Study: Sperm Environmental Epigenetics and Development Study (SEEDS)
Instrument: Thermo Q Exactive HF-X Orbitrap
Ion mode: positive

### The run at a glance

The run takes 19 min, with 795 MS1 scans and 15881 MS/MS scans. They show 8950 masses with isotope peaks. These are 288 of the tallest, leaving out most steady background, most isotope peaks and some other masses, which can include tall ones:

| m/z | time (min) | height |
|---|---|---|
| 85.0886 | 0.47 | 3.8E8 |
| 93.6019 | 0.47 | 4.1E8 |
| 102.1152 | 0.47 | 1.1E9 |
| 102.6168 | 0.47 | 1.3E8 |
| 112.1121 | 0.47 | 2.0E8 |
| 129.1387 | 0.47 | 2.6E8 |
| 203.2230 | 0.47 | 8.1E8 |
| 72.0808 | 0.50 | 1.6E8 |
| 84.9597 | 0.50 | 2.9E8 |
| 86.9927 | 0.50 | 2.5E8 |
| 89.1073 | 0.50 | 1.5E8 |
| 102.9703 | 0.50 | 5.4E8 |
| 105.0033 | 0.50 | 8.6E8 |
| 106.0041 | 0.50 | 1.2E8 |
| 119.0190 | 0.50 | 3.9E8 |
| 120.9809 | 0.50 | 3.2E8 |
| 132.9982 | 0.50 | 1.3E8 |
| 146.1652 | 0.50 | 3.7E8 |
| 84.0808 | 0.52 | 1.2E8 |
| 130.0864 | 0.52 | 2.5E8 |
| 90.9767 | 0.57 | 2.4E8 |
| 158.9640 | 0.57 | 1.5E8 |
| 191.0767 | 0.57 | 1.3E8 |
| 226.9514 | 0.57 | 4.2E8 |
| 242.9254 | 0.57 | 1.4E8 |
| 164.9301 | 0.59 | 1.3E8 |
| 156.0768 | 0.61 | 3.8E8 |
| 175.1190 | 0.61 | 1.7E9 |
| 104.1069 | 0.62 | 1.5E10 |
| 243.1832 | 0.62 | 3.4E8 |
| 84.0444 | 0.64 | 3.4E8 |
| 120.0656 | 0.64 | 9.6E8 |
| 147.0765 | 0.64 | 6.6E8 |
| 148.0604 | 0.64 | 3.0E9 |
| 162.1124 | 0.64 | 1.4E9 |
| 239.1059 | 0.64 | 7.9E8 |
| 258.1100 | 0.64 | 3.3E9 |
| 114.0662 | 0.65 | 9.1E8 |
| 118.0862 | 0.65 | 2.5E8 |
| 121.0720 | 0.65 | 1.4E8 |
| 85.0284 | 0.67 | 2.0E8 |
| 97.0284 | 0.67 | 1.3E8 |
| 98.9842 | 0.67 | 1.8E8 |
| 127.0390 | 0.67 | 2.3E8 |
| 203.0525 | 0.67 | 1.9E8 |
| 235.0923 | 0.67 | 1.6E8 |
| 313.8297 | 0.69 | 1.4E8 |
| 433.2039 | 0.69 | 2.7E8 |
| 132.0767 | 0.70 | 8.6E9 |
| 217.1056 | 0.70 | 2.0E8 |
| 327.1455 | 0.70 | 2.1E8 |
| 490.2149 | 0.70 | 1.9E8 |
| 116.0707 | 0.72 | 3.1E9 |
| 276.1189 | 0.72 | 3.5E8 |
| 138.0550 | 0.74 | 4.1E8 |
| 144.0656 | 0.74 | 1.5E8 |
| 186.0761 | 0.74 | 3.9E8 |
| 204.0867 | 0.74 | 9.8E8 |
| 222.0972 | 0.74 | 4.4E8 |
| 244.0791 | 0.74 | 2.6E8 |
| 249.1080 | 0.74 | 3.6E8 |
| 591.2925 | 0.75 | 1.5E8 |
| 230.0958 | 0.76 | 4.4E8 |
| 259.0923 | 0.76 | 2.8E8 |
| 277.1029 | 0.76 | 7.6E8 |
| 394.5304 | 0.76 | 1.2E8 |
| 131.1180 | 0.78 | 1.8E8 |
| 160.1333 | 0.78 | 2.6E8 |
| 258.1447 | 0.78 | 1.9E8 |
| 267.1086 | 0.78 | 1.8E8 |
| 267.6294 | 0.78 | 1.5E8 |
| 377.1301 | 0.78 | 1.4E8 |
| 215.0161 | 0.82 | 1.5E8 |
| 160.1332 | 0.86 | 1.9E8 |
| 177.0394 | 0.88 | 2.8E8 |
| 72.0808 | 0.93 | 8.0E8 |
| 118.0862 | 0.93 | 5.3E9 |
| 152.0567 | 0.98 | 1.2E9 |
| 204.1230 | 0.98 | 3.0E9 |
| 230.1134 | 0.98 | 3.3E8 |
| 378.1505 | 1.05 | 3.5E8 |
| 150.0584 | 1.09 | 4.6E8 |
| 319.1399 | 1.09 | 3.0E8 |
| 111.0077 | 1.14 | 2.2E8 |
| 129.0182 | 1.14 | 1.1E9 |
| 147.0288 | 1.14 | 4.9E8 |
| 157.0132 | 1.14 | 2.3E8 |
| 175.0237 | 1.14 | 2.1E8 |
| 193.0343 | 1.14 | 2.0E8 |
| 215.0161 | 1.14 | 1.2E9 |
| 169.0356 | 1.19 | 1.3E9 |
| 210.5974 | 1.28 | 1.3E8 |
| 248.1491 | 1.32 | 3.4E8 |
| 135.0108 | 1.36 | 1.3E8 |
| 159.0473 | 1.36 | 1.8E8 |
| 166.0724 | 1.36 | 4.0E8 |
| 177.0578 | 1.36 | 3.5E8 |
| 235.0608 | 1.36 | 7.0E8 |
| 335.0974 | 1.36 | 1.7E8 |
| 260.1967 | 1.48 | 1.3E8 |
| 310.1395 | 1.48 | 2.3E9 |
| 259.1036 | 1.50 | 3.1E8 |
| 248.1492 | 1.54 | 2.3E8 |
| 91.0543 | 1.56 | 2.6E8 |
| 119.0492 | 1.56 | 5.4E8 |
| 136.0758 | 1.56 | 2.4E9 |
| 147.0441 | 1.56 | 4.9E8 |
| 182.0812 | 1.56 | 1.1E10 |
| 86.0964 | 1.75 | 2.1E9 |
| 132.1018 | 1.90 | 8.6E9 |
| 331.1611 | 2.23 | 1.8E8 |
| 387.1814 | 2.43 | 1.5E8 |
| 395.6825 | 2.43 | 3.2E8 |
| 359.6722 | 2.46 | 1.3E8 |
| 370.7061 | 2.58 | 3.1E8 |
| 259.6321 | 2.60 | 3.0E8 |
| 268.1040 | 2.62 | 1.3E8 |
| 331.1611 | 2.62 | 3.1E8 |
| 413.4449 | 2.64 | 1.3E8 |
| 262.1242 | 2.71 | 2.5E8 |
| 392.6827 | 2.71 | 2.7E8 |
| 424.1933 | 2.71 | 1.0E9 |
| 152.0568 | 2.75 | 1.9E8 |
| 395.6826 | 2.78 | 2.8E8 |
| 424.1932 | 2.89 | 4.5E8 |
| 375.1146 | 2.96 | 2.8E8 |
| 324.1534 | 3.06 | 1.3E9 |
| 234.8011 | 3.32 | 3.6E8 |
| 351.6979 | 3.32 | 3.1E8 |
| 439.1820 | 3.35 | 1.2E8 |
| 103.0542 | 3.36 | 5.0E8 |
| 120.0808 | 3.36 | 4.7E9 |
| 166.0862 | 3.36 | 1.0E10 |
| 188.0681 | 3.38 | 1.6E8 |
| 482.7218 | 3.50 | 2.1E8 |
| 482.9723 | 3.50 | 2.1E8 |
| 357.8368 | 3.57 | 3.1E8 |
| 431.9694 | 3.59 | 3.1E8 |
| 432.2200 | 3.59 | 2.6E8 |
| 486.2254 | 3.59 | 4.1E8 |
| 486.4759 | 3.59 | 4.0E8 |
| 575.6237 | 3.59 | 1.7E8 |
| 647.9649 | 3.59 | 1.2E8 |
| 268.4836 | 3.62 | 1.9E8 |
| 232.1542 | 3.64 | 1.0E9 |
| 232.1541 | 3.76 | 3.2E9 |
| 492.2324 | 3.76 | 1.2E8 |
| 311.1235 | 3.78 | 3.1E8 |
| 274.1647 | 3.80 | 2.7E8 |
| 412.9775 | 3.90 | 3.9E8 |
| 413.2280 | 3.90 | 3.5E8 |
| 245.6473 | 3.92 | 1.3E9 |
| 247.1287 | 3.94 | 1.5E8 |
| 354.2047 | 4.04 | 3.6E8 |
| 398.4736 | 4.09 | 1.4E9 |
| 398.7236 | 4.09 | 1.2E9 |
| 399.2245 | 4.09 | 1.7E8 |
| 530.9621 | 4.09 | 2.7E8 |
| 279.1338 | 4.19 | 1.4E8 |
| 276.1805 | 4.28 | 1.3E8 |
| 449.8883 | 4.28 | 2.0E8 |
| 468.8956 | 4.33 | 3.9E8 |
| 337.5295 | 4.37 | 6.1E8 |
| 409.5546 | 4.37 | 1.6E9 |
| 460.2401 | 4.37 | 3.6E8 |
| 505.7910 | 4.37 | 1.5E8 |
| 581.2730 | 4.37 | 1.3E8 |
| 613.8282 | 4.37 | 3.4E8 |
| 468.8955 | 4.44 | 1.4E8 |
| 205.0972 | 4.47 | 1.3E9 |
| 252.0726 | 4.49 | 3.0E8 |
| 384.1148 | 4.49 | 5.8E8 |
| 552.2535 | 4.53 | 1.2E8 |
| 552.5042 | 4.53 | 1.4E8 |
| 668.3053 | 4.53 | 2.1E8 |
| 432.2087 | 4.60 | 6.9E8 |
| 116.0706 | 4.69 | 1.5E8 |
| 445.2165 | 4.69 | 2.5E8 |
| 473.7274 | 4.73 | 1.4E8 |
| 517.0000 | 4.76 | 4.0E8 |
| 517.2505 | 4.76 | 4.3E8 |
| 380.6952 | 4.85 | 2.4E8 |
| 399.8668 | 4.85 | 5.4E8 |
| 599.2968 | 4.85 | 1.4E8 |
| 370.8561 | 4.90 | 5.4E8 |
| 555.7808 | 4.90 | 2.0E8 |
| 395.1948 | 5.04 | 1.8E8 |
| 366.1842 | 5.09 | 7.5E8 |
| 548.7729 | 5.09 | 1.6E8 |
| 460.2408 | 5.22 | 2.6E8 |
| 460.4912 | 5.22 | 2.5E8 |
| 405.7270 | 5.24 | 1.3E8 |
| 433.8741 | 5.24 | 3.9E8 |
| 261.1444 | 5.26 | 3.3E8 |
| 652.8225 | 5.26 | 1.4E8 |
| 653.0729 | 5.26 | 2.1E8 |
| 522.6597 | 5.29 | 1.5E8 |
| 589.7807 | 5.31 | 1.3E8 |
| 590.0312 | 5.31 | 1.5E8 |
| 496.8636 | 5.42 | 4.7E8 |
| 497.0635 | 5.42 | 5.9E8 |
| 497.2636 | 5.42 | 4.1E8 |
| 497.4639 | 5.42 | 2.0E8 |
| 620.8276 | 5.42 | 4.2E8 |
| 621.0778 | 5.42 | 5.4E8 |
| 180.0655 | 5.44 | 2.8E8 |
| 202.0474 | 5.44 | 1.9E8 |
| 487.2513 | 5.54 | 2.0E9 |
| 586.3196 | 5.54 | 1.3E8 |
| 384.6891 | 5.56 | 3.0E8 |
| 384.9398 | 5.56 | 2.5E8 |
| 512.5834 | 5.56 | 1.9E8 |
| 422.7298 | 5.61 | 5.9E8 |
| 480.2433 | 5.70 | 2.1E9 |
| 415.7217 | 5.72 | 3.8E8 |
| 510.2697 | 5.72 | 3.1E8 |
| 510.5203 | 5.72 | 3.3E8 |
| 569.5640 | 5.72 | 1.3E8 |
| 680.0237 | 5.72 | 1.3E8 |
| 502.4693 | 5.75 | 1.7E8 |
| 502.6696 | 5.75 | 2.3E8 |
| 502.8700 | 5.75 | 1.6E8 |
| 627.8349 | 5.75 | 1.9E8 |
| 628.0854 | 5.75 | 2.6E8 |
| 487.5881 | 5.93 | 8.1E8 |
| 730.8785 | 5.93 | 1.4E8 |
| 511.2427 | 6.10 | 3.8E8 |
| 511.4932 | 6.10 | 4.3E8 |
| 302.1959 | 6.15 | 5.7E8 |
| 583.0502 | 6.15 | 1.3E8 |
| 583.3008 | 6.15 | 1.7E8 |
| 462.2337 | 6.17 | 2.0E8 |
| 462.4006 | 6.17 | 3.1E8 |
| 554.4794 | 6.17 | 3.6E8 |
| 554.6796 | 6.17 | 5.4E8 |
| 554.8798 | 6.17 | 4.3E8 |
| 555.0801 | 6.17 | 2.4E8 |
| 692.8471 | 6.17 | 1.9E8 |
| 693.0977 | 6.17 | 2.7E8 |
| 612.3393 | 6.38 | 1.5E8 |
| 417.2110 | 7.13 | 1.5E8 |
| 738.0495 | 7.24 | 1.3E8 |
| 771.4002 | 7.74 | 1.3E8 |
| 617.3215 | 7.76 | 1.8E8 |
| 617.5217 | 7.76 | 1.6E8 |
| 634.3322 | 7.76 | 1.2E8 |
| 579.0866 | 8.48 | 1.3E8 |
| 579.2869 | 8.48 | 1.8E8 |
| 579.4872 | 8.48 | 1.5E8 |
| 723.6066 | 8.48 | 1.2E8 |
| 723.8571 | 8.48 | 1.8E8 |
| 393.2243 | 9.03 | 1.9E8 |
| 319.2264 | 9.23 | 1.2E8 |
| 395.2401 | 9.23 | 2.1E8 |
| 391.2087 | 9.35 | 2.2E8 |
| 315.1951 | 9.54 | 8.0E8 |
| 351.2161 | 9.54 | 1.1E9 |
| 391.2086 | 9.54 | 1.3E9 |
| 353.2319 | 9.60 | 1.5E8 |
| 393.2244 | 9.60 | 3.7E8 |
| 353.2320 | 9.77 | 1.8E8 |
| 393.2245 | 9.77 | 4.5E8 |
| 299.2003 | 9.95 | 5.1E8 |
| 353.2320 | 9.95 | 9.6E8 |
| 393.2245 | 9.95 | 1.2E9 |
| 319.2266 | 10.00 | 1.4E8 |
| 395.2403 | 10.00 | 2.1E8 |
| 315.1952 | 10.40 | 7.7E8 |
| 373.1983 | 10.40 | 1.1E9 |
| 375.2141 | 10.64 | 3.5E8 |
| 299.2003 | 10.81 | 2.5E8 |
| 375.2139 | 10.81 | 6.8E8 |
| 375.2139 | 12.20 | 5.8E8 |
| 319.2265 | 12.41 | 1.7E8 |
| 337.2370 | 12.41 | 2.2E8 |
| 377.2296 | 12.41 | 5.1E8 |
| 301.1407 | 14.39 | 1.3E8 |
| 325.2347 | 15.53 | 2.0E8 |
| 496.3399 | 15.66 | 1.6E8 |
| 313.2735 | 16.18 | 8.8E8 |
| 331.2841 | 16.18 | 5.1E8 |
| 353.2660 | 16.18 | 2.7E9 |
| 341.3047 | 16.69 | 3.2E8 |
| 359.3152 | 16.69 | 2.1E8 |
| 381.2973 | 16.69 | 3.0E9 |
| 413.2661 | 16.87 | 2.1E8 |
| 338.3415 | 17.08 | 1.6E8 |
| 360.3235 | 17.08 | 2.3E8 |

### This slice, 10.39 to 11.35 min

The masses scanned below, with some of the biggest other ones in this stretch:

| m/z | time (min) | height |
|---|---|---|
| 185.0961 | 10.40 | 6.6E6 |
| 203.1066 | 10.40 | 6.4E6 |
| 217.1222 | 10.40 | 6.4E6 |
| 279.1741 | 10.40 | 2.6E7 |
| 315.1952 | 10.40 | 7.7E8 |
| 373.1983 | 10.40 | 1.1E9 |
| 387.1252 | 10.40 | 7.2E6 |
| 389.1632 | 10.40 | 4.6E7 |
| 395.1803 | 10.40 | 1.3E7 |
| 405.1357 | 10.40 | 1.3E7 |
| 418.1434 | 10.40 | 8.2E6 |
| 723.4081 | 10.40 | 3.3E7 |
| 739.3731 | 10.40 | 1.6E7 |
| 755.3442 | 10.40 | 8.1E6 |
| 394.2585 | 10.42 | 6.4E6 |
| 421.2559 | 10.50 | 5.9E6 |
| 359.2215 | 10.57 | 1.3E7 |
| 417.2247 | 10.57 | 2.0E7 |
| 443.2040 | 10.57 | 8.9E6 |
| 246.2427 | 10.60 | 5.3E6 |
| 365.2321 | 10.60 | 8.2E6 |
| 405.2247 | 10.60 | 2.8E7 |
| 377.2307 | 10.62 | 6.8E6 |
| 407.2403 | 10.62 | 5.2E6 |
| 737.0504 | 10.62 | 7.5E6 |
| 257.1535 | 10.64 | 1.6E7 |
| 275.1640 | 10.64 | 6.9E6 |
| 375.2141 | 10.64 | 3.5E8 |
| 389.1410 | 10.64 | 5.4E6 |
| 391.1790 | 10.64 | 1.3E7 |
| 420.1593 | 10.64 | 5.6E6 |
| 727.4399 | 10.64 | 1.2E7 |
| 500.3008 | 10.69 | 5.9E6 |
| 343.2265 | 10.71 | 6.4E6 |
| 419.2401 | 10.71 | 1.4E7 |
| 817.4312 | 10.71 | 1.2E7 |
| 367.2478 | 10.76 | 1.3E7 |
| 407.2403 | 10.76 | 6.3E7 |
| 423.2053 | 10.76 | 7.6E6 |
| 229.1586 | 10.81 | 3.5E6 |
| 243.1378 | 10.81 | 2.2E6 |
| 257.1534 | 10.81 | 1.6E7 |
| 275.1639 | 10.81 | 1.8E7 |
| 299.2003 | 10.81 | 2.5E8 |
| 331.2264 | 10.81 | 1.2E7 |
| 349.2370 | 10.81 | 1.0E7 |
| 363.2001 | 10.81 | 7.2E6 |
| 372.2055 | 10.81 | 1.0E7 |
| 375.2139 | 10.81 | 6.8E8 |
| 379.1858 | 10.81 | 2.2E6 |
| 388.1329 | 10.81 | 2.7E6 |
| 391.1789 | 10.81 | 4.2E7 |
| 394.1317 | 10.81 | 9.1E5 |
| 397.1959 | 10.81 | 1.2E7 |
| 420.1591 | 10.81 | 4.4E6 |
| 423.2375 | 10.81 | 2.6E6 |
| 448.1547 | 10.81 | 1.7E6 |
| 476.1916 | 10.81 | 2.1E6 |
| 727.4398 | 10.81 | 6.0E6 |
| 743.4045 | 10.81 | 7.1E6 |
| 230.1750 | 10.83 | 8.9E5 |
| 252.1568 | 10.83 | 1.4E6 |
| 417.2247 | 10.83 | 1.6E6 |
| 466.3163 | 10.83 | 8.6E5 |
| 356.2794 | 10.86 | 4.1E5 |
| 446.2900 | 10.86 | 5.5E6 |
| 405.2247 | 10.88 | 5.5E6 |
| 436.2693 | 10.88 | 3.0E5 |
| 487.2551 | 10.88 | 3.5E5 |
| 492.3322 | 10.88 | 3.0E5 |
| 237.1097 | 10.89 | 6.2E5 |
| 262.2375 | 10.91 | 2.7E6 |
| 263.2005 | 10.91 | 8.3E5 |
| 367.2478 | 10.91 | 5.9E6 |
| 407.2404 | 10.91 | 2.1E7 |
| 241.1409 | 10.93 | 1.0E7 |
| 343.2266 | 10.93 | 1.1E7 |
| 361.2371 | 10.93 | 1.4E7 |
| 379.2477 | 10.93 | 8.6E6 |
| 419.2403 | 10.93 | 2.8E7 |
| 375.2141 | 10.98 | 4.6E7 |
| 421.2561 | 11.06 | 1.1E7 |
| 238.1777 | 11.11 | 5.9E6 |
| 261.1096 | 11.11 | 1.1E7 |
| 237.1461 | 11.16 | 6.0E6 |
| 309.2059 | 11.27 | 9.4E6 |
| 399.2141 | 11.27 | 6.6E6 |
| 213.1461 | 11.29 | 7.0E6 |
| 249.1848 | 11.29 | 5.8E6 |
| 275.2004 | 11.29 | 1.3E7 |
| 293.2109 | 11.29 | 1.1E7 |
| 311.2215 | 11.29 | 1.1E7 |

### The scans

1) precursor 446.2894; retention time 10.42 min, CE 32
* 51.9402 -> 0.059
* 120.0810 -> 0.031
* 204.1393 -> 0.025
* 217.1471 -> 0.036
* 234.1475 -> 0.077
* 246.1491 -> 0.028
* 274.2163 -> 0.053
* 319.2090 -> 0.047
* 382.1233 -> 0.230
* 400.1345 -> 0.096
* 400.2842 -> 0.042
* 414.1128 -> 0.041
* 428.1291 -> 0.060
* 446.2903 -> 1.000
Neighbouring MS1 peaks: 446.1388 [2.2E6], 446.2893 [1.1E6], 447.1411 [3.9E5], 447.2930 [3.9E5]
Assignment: Tentative composition C26H40NO5+. This scan alone may not settle the call. The spectrum may be mixed.

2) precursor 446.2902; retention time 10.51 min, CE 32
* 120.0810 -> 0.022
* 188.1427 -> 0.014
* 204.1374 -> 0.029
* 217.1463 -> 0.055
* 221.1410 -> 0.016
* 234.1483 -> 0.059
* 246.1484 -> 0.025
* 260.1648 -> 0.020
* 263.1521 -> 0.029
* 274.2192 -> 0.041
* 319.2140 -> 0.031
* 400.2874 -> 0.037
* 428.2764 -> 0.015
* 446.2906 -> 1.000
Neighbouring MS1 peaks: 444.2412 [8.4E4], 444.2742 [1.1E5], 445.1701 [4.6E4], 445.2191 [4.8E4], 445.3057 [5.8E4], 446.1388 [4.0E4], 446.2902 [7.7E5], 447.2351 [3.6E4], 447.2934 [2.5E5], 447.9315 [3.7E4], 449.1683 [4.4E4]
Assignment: Ion formula C26H40NO5+; adduct and structure open.
Annotated peaks:
- 120.0810 = C8H10N+
- 188.1427 = C13H18N+
- 217.1463 = C14H19NO+•
- 234.1483 = C14H20NO2+
- 246.1484 = C15H20NO2+
- 260.1648 = C16H22NO2+
- 263.1521 = C15H21NO3+•
- 319.2140 = C19H29NO3+•
- 446.2906 = precursor

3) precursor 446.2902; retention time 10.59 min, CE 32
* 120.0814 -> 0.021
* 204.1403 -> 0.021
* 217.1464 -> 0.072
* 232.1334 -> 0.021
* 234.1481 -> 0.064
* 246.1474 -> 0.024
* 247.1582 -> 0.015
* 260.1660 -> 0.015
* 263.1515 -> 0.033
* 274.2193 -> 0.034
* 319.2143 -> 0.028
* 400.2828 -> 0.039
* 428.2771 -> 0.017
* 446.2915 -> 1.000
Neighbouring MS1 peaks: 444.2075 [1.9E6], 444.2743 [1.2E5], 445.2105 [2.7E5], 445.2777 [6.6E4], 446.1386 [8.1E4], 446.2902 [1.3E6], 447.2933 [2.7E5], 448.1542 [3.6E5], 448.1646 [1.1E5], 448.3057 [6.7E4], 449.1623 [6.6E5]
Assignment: Ion formula C26H40NO5+; adduct and structure open.
Annotated peaks:
- 120.0814 = C8H10N+
- 217.1464 = C14H19NO+•
- 232.1334 = C14H18NO2+
- 234.1481 = C14H20NO2+
- 263.1515 = C15H21NO3+•
- 319.2143 = C19H29NO3+•
- 446.2915 = precursor

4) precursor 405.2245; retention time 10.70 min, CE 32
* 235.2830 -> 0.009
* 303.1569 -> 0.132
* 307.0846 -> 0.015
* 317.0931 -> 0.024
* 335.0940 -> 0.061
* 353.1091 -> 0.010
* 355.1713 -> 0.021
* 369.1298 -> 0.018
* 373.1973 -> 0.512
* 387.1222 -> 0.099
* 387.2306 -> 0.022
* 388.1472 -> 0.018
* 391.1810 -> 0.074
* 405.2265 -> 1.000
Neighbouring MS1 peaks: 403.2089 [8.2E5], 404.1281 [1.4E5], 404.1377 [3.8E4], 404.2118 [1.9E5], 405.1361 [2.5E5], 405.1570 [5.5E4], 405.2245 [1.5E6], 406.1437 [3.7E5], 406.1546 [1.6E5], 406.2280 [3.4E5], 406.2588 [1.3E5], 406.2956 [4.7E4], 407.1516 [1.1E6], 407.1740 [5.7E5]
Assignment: Likely formula C21H34O6 ([M+Na]+, ion C21H34NaO6+).

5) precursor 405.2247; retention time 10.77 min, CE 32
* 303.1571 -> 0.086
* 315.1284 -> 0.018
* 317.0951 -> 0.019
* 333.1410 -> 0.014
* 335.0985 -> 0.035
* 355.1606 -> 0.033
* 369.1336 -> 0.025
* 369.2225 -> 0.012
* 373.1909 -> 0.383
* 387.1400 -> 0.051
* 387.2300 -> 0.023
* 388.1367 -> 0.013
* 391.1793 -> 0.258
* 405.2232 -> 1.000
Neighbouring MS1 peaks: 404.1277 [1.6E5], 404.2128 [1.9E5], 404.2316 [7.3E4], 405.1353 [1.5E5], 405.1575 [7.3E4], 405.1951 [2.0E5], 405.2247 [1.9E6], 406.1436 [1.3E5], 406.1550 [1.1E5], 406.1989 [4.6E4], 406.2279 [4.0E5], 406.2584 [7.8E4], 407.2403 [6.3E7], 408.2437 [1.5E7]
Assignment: Tentative composition C21H34NaO6+. This scan alone may not settle the call.

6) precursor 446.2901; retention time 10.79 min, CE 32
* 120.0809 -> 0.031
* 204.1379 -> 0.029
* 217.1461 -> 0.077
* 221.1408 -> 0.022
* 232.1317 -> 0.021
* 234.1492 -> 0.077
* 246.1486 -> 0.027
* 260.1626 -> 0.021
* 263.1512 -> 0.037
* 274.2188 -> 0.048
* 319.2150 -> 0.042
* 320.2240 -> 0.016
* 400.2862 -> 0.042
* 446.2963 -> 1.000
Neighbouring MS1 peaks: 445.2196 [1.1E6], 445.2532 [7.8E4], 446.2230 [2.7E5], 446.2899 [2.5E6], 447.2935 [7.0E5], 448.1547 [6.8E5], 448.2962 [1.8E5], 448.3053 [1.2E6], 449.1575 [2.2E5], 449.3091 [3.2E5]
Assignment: Low-mass fragments fit 120.0809 C8H10N+.

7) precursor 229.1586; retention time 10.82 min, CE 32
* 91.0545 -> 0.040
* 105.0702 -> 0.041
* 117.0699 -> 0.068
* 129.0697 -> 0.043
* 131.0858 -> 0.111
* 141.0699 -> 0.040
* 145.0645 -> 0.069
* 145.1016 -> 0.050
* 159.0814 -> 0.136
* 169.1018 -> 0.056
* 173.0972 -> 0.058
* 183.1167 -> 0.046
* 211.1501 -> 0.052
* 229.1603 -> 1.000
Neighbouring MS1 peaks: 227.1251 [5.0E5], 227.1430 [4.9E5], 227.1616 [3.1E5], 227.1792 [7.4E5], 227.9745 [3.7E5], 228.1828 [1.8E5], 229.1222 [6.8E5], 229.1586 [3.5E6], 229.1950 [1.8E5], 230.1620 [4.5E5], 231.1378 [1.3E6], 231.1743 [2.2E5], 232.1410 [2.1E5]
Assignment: Losses from the precursor: C2H6O to 183.1167, C4H8 to 173.0972. Low-mass fragments fit 169.1018 C13H13+, 145.1016 C11H13+, 141.0699 C11H9+, 131.0858 C10H11+, 129.0697 C10H9+, 117.0699 C9H9+, 105.0702 C8H9+, 91.0545 C7H7+.

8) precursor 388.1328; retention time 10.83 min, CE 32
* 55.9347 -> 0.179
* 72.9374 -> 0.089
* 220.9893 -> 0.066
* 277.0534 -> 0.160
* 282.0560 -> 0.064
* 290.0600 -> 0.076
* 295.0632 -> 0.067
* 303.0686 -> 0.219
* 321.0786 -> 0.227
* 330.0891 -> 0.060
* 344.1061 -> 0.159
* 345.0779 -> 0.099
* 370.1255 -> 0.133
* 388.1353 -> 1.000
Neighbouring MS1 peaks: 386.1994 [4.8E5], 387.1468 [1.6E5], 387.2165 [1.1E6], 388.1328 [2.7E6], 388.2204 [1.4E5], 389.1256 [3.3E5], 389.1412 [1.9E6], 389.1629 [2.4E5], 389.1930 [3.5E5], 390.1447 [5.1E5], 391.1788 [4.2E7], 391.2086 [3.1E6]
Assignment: Likely iron adduct ion: FeC17H31NO3Cl+.

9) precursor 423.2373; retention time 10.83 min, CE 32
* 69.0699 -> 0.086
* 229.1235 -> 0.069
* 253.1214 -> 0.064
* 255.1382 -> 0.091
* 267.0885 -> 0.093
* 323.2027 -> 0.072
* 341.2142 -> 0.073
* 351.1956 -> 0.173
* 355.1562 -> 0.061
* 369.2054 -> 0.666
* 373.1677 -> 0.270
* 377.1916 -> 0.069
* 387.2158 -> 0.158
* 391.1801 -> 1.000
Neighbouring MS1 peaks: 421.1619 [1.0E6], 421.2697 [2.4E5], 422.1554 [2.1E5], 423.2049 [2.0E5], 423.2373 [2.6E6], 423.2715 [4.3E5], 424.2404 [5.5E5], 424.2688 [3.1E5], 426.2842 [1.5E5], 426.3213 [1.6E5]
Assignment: Tentative composition C23H35O7+. This scan alone may not settle the call. Some main peaks are unassigned, so the spectrum may be mixed.

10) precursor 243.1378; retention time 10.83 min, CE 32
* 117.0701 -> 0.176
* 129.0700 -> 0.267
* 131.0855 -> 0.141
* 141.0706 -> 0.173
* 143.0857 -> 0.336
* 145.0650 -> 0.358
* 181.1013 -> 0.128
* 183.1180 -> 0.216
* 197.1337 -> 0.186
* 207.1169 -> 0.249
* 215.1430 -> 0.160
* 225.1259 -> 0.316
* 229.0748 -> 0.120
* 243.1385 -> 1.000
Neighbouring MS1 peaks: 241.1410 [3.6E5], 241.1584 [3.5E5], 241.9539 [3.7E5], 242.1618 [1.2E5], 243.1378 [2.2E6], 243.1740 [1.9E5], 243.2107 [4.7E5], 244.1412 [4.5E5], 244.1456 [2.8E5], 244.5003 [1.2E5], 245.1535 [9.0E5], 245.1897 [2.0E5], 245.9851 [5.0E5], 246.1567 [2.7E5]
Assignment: Ion formula C16H19O2+; adduct and structure open.
Annotated peaks:
- 117.0701 = C9H9+
- 129.0700 = C10H9+
- 131.0855 = C10H11+
- 141.0706 = C11H9+
- 143.0857 = C11H11+
- 145.0650 = C10H9O+ loss of C6H10O
- 181.1013 = C14H13+ loss of C2H6O2
- 207.1169 = C16H15+ loss of 2 H2O
- 215.1430 = C15H19O+ loss of CO
- 243.1385 = precursor

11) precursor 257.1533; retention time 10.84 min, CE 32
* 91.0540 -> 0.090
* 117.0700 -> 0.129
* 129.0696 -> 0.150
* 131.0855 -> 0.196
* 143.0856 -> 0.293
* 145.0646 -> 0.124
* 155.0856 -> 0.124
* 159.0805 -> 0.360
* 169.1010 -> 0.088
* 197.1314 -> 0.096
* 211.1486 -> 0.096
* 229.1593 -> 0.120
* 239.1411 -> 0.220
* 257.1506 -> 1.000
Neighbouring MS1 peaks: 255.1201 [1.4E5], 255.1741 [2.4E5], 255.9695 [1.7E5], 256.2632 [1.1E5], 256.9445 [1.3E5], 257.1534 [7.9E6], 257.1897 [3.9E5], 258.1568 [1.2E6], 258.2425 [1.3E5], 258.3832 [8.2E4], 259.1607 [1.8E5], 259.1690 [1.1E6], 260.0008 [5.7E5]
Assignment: Losses from the precursor: CO to 229.1593, CH2O2 to 211.1486, C2H4O2 to 197.1314. Low-mass fragments fit 169.1010 C13H13+, 155.0856 C12H11+, 143.0856 C11H11+, 131.0855 C10H11+, 129.0696 C10H9+, 117.0700 C9H9+, 91.0540 C7H7+.

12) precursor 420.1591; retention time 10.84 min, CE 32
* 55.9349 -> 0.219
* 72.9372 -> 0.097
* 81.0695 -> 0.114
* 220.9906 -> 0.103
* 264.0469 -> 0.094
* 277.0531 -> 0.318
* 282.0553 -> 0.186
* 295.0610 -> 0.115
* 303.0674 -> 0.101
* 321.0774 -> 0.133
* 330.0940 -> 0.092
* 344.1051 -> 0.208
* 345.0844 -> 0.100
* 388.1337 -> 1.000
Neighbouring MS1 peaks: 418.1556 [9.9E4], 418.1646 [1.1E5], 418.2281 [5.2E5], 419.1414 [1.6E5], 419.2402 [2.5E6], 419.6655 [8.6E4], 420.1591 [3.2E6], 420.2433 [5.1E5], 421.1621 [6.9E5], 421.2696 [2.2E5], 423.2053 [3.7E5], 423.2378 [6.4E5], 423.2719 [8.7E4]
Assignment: Likely iron adduct ion: FeC18H35NO4Cl+.

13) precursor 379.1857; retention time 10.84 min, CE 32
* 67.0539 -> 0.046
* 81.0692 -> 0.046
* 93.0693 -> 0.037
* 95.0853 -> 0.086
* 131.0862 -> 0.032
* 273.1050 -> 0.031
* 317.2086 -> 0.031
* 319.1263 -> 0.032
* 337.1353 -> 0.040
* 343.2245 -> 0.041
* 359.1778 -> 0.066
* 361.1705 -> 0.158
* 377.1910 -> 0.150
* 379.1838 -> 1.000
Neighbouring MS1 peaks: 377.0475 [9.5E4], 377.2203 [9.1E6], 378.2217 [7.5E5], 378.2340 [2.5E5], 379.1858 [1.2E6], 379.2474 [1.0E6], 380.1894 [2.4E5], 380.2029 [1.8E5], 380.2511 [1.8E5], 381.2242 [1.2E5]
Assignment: Low-mass fragments fit 131.0862 C10H11+, 95.0853 C7H11+, 93.0693 C7H9+, 67.0539 C5H7+.

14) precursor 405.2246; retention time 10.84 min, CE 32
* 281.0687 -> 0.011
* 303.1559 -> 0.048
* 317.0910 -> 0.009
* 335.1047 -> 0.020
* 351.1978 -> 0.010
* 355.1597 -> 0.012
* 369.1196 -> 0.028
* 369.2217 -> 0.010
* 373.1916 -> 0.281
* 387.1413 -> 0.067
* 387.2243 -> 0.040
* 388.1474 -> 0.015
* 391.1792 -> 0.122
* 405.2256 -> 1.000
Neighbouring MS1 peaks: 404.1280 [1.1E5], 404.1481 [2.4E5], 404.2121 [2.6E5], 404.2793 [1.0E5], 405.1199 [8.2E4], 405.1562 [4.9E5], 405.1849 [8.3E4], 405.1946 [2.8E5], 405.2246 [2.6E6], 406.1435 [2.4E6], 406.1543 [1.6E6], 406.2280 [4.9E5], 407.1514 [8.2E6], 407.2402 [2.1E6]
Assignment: Tentative composition C21H34NaO6+. This scan alone may not settle the call.

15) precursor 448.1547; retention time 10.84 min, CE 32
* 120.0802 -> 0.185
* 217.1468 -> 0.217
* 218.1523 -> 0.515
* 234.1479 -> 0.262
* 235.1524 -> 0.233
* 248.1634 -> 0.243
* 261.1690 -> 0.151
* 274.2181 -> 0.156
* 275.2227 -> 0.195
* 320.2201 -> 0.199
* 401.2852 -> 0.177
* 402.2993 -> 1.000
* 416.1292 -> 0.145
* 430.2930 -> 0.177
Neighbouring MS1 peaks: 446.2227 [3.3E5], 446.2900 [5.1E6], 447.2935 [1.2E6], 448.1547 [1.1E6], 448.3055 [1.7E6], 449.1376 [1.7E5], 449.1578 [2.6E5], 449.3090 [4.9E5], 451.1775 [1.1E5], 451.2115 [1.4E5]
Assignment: Unassigned. The spectrum may be mixed.

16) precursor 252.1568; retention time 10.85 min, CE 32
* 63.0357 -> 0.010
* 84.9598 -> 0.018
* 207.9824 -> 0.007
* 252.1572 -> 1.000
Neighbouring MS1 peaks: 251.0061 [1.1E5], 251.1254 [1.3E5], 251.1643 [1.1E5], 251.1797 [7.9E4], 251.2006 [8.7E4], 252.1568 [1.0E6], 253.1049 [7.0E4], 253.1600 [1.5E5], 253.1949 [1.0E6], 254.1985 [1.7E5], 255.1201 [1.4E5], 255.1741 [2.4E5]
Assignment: Ion formula C12H23NNaO3+; adduct and structure open. This ion alone may not settle the call.

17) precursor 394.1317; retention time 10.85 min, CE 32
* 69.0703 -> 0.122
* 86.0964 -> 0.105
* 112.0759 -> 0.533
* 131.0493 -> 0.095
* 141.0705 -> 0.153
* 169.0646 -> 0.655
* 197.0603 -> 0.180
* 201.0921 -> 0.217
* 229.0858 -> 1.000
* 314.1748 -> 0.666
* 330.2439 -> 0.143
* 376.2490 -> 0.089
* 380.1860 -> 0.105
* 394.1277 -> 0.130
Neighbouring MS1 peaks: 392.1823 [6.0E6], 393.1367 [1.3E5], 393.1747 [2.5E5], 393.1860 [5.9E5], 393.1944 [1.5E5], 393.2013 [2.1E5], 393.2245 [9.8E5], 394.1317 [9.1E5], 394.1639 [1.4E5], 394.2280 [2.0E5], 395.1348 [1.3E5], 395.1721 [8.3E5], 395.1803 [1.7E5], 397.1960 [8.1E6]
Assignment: Losses from the precursor: SO3 to 314.1748. Formula candidates: C19H24NO6S+, score 0.82. The first would be C19H23NO6S as [M+H]+. Assuming C19H24NO6S+: peaks explained: 314.1748 C19H24NO3+, 229.0858 C14H13O3+, 201.0921 C13H13O2+, 197.0603 C13H9O2+, 169.0646 C12H9O+, 141.0705 C11H9+, 131.0493 C9H7O+, 112.0759 C6H10NO+, 86.0964 C5H12N+, 69.0703 C5H9+.

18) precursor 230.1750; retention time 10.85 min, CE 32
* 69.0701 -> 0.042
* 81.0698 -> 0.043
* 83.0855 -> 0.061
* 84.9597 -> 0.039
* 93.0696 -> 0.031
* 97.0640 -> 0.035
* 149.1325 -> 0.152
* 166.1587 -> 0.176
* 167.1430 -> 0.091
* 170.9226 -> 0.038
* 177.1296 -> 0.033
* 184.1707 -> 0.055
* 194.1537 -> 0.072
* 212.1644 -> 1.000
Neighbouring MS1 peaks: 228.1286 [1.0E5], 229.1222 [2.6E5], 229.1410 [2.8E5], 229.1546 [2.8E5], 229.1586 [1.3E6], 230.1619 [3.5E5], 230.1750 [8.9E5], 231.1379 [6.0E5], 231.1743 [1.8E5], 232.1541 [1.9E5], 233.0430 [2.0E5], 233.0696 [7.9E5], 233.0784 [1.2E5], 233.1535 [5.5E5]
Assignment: Likely formula C12H23NO3 ([M+H]+, ion C12H24NO3+). Likely class: Fatty Acyls.
Structure candidates for C12H23NO3 [M+H]+, most likely first:
- 12-amino-12-oxododecanoic acid, NC(=O)CCCCCCCCCCC(=O)O (in silico): 0.21
- none of these: 0.79
Annotated peaks:
- 69.0701 = C5H9+
- 81.0698 = C6H9+
- 83.0855 = C6H11+
- 149.1325 = C11H17+
- 166.1587 = C11H20N+ loss of CH2O2 + H2O
- 167.1430 = C11H19O+ loss of CH5NO2
- 184.1707 = C11H22NO+ loss of CH2O2
- 194.1537 = C12H20NO+ loss of 2 H2O
- 212.1644 = C12H22NO2+ loss of H2O

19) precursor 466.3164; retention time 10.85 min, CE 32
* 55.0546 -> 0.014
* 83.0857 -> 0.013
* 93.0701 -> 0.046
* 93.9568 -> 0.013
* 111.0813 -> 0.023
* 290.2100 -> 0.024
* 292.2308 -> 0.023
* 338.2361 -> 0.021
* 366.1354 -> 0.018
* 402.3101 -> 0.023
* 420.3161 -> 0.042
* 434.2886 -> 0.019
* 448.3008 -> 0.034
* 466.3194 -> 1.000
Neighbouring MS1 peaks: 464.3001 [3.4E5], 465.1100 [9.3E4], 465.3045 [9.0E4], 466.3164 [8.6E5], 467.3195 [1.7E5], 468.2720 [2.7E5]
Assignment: Tentative composition C26H44NO6+. This scan alone may not settle the call.

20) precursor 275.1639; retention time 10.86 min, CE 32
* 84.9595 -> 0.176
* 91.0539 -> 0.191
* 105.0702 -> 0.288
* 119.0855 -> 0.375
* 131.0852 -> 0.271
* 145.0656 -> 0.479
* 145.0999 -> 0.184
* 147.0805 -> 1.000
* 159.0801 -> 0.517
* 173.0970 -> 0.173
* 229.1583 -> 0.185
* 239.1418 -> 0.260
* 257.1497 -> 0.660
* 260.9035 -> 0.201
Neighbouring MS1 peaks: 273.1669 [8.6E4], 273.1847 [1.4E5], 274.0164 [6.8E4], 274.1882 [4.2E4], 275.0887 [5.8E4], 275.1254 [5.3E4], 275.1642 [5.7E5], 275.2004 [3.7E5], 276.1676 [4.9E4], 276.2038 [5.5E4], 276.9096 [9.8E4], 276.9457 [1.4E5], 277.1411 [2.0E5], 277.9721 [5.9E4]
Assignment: Losses from the precursor: 2 H2O to 239.1418, CH2O2 to 229.1583. Low-mass fragments fit 131.0852 C10H11+, 119.0855 C9H11+, 105.0702 C8H9+, 91.0539 C7H7+.

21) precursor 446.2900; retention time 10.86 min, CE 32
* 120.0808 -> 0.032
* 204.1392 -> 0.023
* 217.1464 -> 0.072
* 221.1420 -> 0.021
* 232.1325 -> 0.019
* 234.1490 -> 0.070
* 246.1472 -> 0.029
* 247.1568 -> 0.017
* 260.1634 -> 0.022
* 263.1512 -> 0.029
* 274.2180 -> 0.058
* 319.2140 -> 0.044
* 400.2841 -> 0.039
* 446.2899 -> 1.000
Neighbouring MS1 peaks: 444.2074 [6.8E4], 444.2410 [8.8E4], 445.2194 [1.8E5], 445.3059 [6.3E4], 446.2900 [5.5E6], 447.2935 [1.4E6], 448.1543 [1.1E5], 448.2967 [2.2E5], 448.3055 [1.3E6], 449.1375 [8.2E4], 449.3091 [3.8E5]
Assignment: Ion formula C26H40NO5+; adduct and structure open.
Annotated peaks:
- 120.0808 = C8H10N+
- 204.1392 = C13H18NO+
- 217.1464 = C14H19NO+•
- 221.1420 = C13H19NO2+•
- 232.1325 = C14H18NO2+
- 234.1490 = C14H20NO2+
- 247.1568 = C15H21NO2+•
- 263.1512 = C15H21NO3+•
- 319.2140 = C19H29NO3+•
- 400.2841 = C25H38NO3+ loss of CH2O2
- 446.2899 = precursor

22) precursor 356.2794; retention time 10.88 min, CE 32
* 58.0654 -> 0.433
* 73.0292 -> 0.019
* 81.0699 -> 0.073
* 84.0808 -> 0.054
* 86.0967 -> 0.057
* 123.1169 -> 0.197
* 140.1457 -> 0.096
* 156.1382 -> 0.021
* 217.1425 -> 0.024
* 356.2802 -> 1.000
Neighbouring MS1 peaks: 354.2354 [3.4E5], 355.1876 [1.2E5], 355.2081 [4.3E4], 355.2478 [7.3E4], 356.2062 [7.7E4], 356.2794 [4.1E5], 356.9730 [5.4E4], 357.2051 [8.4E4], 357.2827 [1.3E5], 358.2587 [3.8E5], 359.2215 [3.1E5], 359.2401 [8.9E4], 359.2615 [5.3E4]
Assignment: Ion formula C20H38NO4+; adduct and structure open.
Annotated peaks:
- 58.0654 = C3H8N+
- 73.0292 = C3H5O2+
- 81.0699 = C6H9+
- 84.0808 = C5H10N+
- 86.0967 = C5H12N+
- 123.1169 = C9H15+
- 156.1382 = C9H18NO+
- 356.2802 = precursor

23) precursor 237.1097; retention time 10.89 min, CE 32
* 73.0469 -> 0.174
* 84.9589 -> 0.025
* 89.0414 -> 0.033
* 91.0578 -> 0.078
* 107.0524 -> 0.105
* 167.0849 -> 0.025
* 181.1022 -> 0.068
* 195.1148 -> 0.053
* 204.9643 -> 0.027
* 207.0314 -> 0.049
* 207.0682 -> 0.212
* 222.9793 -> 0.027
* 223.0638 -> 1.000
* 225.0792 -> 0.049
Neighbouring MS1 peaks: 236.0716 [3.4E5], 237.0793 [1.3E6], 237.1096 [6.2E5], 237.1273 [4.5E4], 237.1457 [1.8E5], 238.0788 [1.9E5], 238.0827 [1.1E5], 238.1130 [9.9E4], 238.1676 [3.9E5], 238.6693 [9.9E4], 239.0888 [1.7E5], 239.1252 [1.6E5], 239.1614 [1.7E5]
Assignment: Reads as siloxane background ion. The spectrum may be mixed.

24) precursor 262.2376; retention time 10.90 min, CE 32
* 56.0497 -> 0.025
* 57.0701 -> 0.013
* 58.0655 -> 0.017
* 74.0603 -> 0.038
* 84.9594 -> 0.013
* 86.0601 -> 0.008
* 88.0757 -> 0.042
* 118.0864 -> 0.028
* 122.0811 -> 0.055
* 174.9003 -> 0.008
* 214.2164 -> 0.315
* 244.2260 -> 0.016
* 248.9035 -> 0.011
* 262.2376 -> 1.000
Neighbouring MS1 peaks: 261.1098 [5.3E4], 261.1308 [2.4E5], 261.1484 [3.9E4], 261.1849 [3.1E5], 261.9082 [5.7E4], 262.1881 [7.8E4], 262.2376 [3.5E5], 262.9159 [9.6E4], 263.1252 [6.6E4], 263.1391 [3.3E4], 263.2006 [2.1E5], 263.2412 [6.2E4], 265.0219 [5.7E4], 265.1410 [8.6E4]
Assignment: Ion formula C14H32NO3+; adduct and structure open.
Annotated peaks:
- 56.0497 = C3H6N+
- 57.0701 = C4H9+
- 58.0655 = C3H8N+
- 74.0603 = C3H8NO+
- 88.0757 = C4H10NO+
- 118.0864 = C5H12NO2+
- 122.0811 = C4H12NO3+
- 214.2164 = C13H28NO+ loss of CH4O2
- 262.2376 = precursor

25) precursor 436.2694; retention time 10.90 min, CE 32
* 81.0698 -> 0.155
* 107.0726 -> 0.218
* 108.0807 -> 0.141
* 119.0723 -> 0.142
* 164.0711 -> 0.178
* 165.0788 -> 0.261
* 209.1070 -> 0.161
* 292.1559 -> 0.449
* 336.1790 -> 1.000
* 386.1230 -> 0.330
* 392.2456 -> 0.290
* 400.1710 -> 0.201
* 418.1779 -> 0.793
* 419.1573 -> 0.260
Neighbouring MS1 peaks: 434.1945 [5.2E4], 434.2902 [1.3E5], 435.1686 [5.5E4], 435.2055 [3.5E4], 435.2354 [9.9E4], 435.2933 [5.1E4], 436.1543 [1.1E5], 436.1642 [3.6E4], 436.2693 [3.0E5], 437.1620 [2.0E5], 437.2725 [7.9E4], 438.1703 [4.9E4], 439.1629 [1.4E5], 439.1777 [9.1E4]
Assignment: Tentative composition C24H38NO6+. This scan alone may not settle the call.

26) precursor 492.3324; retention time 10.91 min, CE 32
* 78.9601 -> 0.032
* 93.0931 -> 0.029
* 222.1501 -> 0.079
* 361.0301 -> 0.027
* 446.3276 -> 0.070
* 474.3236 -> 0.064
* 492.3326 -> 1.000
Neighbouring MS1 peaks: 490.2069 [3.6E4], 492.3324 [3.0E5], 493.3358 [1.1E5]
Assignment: Tentative composition C28H46NO6+.

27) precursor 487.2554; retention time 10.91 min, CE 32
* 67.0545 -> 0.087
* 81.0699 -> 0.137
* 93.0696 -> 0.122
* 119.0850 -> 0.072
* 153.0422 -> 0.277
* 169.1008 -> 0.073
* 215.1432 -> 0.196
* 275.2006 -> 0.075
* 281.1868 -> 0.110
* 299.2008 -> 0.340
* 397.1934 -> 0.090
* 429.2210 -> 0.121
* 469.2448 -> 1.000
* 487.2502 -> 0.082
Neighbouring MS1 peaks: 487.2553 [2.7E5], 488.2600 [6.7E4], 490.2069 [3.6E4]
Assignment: Tentative composition C25H35N4O6+.
Annotated peaks:
- 67.0545 = C5H7+
- 81.0699 = C6H9+
- 93.0696 = C7H9+
- 119.0850 = C9H11+
- 153.0422 = C7H7NO3+•
- 169.1008 = C13H13+
- 215.1432 = C15H19O+
- 275.2006 = C18H27O2+
- 281.1868 = C15H25N2O3+
- 299.2008 = C20H27O2+
- 469.2448 = C25H33N4O5+ loss of H2O
- 487.2502 = precursor

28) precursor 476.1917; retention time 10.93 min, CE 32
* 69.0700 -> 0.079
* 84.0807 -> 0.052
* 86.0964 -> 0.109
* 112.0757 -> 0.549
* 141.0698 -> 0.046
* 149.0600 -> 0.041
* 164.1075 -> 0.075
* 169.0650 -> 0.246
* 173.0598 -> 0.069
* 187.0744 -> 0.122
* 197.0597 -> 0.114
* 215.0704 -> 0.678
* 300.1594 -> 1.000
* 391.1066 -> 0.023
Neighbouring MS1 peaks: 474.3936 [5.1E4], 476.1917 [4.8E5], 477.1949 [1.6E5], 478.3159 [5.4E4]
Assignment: Likely formula C24H29NO9 ([M+H]+, ion C24H30NO9+).
Annotated peaks:
- 69.0700 = C5H9+
- 84.0807 = C5H10N+
- 86.0964 = C5H12N+
- 112.0757 = C6H10NO+
- 141.0698 = C11H9+
- 149.0600 = C9H9O2+
- 164.1075 = C10H14NO+
- 169.0650 = C12H9O+
- 173.0598 = C11H9O2+
- 197.0597 = C13H9O2+
- 215.0704 = C13H11O3+
- 300.1594 = C18H22NO3+

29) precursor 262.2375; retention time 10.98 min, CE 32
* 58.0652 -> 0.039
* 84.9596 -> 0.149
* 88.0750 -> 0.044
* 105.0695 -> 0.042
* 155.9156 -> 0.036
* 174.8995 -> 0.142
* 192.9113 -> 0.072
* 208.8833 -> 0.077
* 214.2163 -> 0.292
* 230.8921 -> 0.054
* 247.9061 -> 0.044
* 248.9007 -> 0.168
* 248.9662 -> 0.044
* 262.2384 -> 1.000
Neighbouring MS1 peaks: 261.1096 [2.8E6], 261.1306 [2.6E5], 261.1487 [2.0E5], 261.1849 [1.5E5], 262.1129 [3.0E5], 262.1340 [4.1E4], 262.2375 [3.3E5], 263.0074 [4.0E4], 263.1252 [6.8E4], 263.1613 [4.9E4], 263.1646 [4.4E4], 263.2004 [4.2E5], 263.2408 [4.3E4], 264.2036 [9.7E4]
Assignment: Tentative composition C14H32NO3+. The spectrum may be mixed.

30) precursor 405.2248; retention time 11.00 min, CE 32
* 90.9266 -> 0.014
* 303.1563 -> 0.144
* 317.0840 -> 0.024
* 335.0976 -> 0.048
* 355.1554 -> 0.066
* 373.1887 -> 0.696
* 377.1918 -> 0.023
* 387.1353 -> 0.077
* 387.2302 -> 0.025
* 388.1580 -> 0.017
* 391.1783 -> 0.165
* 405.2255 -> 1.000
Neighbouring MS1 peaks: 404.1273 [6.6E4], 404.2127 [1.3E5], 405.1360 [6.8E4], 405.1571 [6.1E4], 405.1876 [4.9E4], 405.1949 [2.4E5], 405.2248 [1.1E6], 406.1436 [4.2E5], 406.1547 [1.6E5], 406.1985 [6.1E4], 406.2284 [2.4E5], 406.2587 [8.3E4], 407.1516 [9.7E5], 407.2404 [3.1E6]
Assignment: Tentative composition C21H34NaO6+. This scan alone may not settle the call.

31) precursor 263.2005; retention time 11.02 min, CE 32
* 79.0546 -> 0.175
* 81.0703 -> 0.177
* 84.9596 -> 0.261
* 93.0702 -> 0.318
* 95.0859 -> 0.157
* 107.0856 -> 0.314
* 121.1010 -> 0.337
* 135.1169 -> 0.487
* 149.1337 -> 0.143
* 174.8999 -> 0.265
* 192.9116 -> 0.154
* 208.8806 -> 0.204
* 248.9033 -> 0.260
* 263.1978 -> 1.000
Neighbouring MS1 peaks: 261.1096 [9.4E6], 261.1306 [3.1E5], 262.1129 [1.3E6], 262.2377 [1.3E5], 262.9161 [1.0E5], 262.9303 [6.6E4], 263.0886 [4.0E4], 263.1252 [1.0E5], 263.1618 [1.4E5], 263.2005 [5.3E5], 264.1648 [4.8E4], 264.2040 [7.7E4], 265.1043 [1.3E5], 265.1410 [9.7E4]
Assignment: Low-mass fragments fit 135.1169 C10H15+, 121.1010 C9H13+, 107.0856 C8H11+, 95.0859 C7H11+, 93.0702 C7H9+, 81.0703 C6H9+, 79.0546 C6H7+.

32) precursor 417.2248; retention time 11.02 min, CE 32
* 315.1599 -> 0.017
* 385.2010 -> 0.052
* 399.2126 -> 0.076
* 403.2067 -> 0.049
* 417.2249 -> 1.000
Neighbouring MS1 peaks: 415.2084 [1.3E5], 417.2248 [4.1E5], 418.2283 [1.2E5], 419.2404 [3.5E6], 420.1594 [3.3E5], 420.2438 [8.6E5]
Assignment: Likely formula C22H34O6 ([M+Na]+, ion C22H34NaO6+).

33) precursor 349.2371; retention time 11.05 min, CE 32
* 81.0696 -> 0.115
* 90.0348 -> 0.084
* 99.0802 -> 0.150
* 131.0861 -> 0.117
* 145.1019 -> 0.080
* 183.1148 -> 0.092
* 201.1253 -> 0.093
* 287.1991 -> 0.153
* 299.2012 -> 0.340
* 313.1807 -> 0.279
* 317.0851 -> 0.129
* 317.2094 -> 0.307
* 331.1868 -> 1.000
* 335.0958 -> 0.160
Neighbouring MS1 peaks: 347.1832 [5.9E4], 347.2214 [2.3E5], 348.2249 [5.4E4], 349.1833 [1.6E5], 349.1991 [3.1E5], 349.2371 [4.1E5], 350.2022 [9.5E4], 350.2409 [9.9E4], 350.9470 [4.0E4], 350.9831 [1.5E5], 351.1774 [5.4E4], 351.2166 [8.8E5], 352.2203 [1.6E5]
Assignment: Ion formula C21H33O4+; adduct and structure open. This scan alone may not settle the call. The spectrum may be mixed.

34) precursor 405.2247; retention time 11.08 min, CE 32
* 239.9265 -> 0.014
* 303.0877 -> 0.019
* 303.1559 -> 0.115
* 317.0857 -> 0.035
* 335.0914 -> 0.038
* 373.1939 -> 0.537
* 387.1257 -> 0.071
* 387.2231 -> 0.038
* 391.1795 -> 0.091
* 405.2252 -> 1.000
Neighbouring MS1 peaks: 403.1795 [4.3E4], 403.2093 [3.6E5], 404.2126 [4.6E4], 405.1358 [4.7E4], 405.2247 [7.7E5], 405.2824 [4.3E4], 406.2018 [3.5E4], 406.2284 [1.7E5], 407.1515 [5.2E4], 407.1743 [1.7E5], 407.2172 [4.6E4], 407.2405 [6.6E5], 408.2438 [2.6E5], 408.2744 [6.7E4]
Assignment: Tentative composition C21H34NaO6+. This scan alone may not settle the call.

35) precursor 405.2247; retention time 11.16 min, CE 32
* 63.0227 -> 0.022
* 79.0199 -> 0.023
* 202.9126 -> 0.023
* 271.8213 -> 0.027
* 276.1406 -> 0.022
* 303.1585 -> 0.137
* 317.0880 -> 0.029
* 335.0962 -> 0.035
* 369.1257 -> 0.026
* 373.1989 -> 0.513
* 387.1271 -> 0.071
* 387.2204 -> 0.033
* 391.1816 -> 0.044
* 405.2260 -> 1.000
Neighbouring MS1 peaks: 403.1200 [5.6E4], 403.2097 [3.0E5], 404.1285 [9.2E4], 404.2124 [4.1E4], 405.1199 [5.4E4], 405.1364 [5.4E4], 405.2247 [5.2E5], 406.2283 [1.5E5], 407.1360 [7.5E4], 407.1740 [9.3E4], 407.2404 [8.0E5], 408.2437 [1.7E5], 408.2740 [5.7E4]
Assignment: Likely formula C21H34O6 ([M+Na]+, ion C21H34NaO6+).
Annotated peaks:
- 63.0227 = C5H3+
- 303.1585 = C18H23O4+
- 373.1989 = C20H30NaO5+ loss of CH4O
- 405.2260 = precursor

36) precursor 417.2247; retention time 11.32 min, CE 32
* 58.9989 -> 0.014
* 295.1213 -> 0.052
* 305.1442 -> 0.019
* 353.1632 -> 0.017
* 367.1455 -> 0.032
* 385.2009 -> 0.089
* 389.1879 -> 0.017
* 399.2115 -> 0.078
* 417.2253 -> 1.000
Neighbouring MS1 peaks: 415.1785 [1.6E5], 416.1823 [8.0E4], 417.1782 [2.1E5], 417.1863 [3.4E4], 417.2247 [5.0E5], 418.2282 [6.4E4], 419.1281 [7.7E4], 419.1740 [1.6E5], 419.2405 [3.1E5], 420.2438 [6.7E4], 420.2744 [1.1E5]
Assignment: Tentative composition C22H34NaO6+. This scan alone may not settle the call.

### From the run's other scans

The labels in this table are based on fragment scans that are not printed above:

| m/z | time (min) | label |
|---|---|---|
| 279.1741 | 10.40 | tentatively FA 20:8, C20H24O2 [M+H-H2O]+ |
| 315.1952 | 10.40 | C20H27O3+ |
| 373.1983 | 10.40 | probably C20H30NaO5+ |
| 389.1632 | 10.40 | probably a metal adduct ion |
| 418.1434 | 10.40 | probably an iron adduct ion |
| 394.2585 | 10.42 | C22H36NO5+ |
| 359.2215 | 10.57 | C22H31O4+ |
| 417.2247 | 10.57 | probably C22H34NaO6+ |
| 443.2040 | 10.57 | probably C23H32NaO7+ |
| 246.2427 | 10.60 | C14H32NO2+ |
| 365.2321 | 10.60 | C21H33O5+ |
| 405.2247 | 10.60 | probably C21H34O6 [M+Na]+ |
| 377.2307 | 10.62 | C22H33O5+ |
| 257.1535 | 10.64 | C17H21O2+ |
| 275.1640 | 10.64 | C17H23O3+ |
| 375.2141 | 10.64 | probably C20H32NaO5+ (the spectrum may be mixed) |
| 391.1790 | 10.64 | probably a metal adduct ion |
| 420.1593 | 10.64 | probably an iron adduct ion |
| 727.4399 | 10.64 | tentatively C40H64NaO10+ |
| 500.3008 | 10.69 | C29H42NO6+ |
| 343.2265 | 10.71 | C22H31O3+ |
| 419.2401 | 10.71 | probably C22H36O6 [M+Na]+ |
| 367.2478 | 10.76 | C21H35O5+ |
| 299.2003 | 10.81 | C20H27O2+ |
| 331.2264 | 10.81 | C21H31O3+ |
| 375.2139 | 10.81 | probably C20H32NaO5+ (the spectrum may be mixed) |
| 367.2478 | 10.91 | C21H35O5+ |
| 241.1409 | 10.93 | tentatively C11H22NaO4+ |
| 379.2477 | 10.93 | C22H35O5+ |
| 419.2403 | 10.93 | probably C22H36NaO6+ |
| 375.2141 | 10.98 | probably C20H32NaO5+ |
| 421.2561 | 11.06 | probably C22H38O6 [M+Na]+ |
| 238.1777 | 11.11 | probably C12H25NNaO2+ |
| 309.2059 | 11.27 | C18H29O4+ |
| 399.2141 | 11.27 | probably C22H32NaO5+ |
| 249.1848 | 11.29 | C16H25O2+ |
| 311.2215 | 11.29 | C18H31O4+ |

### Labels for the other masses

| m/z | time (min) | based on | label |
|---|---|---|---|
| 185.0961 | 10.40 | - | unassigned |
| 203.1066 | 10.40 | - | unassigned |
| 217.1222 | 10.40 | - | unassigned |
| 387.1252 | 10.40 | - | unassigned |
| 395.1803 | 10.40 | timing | probably [M+2Na-H]+ of the molecule that gives 373.1983 (C20H30O5) |
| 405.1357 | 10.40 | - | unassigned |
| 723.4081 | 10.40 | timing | probably [2M+Na]+ of the molecule that gives 373.1983 (C20H30O5) |
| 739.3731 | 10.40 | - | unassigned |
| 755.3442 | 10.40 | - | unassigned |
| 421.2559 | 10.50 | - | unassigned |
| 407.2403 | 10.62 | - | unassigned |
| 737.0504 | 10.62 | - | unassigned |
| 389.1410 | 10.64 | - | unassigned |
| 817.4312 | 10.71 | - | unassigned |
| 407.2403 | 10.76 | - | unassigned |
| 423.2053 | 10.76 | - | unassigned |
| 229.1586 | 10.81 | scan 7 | unassigned |
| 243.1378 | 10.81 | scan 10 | C16H19O2+ |
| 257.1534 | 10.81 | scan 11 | unassigned |
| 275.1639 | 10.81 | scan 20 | unassigned |
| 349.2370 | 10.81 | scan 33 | probably C21H33O4+ (the spectrum may be mixed) |
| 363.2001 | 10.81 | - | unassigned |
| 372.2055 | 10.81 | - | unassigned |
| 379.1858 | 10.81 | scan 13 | unassigned |
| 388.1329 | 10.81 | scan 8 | probably an iron adduct ion |
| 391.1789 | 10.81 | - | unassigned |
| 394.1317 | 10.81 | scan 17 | unassigned |
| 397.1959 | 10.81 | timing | probably [M+2Na-H]+ of the molecule that gives 375.2139 (C20H32O5) |
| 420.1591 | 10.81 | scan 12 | probably an iron adduct ion |
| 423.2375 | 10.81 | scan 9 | tentatively C23H35O7+ (the spectrum may be mixed) |
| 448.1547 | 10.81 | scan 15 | unassigned |
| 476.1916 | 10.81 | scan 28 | probably C24H29NO9 [M+H]+ |
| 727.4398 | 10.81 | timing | probably [2M+Na]+ of the molecule that gives 375.2139 (C20H32O5) |
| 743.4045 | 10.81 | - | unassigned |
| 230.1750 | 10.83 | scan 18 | probably C12H23NO3 [M+H]+ |
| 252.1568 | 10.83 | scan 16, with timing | probably [M+Na]+ of the molecule that gives 230.1750 (C12H23NO3) |
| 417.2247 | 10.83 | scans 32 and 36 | probably C22H34O6 [M+Na]+ |
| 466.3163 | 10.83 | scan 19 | tentatively C26H44NO6+ |
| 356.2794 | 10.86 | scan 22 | C20H38NO4+ |
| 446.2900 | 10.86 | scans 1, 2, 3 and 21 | tentatively C26H40NO5+ (the spectrum may be mixed) |
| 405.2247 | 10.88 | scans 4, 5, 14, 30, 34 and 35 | probably C21H34O6 [M+Na]+ |
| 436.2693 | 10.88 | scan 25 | tentatively C24H38NO6+ |
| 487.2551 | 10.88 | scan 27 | tentatively C25H35N4O6+ |
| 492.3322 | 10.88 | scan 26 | tentatively C28H46NO6+ |
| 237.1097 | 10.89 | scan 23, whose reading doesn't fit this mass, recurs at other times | unassigned (perhaps background, or a peak's tail) |
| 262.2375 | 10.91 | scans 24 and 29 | C14H32NO3+ |
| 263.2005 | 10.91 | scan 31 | unassigned |
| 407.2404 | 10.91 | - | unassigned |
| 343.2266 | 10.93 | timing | probably [M+H-2H2O]+ of the molecule that gives 379.2477 (C22H34O5) |
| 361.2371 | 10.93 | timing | probably [M+H-H2O]+ of the molecule that gives 379.2477 (C22H34O5) |
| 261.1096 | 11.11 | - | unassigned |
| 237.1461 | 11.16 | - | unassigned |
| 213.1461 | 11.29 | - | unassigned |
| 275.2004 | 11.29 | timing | probably [M+H-2H2O]+ of the molecule that gives 311.2215 (C18H30O4) |
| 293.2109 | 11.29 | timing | probably [M+H-H2O]+ of the molecule that gives 311.2215 (C18H30O4) |

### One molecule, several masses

- At 10.40 min, 3 masses probably come from one molecule, C20H30O5: 373.1983 [M+Na]+, 395.1803 [M+2Na-H]+ and 723.4081 [2M+Na]+.
- At 10.81 min, 3 masses probably come from one molecule, C20H32O5: 375.2139 [M+Na]+, 397.1959 [M+2Na-H]+ and 727.4398 [2M+Na]+.
- At 10.83 min, 2 masses probably come from one molecule, C12H23NO3: 230.1750 [M+H]+ and 252.1568 [M+Na]+.
- At 10.93 min, 3 masses probably come from one molecule, C22H34O5: 379.2477 [M+H]+, 361.2371 [M+H-H2O]+ and 343.2266 [M+H-2H2O]+.
- At 11.29 min, 3 masses probably come from one molecule, C18H30O4: 311.2215 [M+H]+, 293.2109 [M+H-H2O]+ and 275.2004 [M+H-2H2O]+.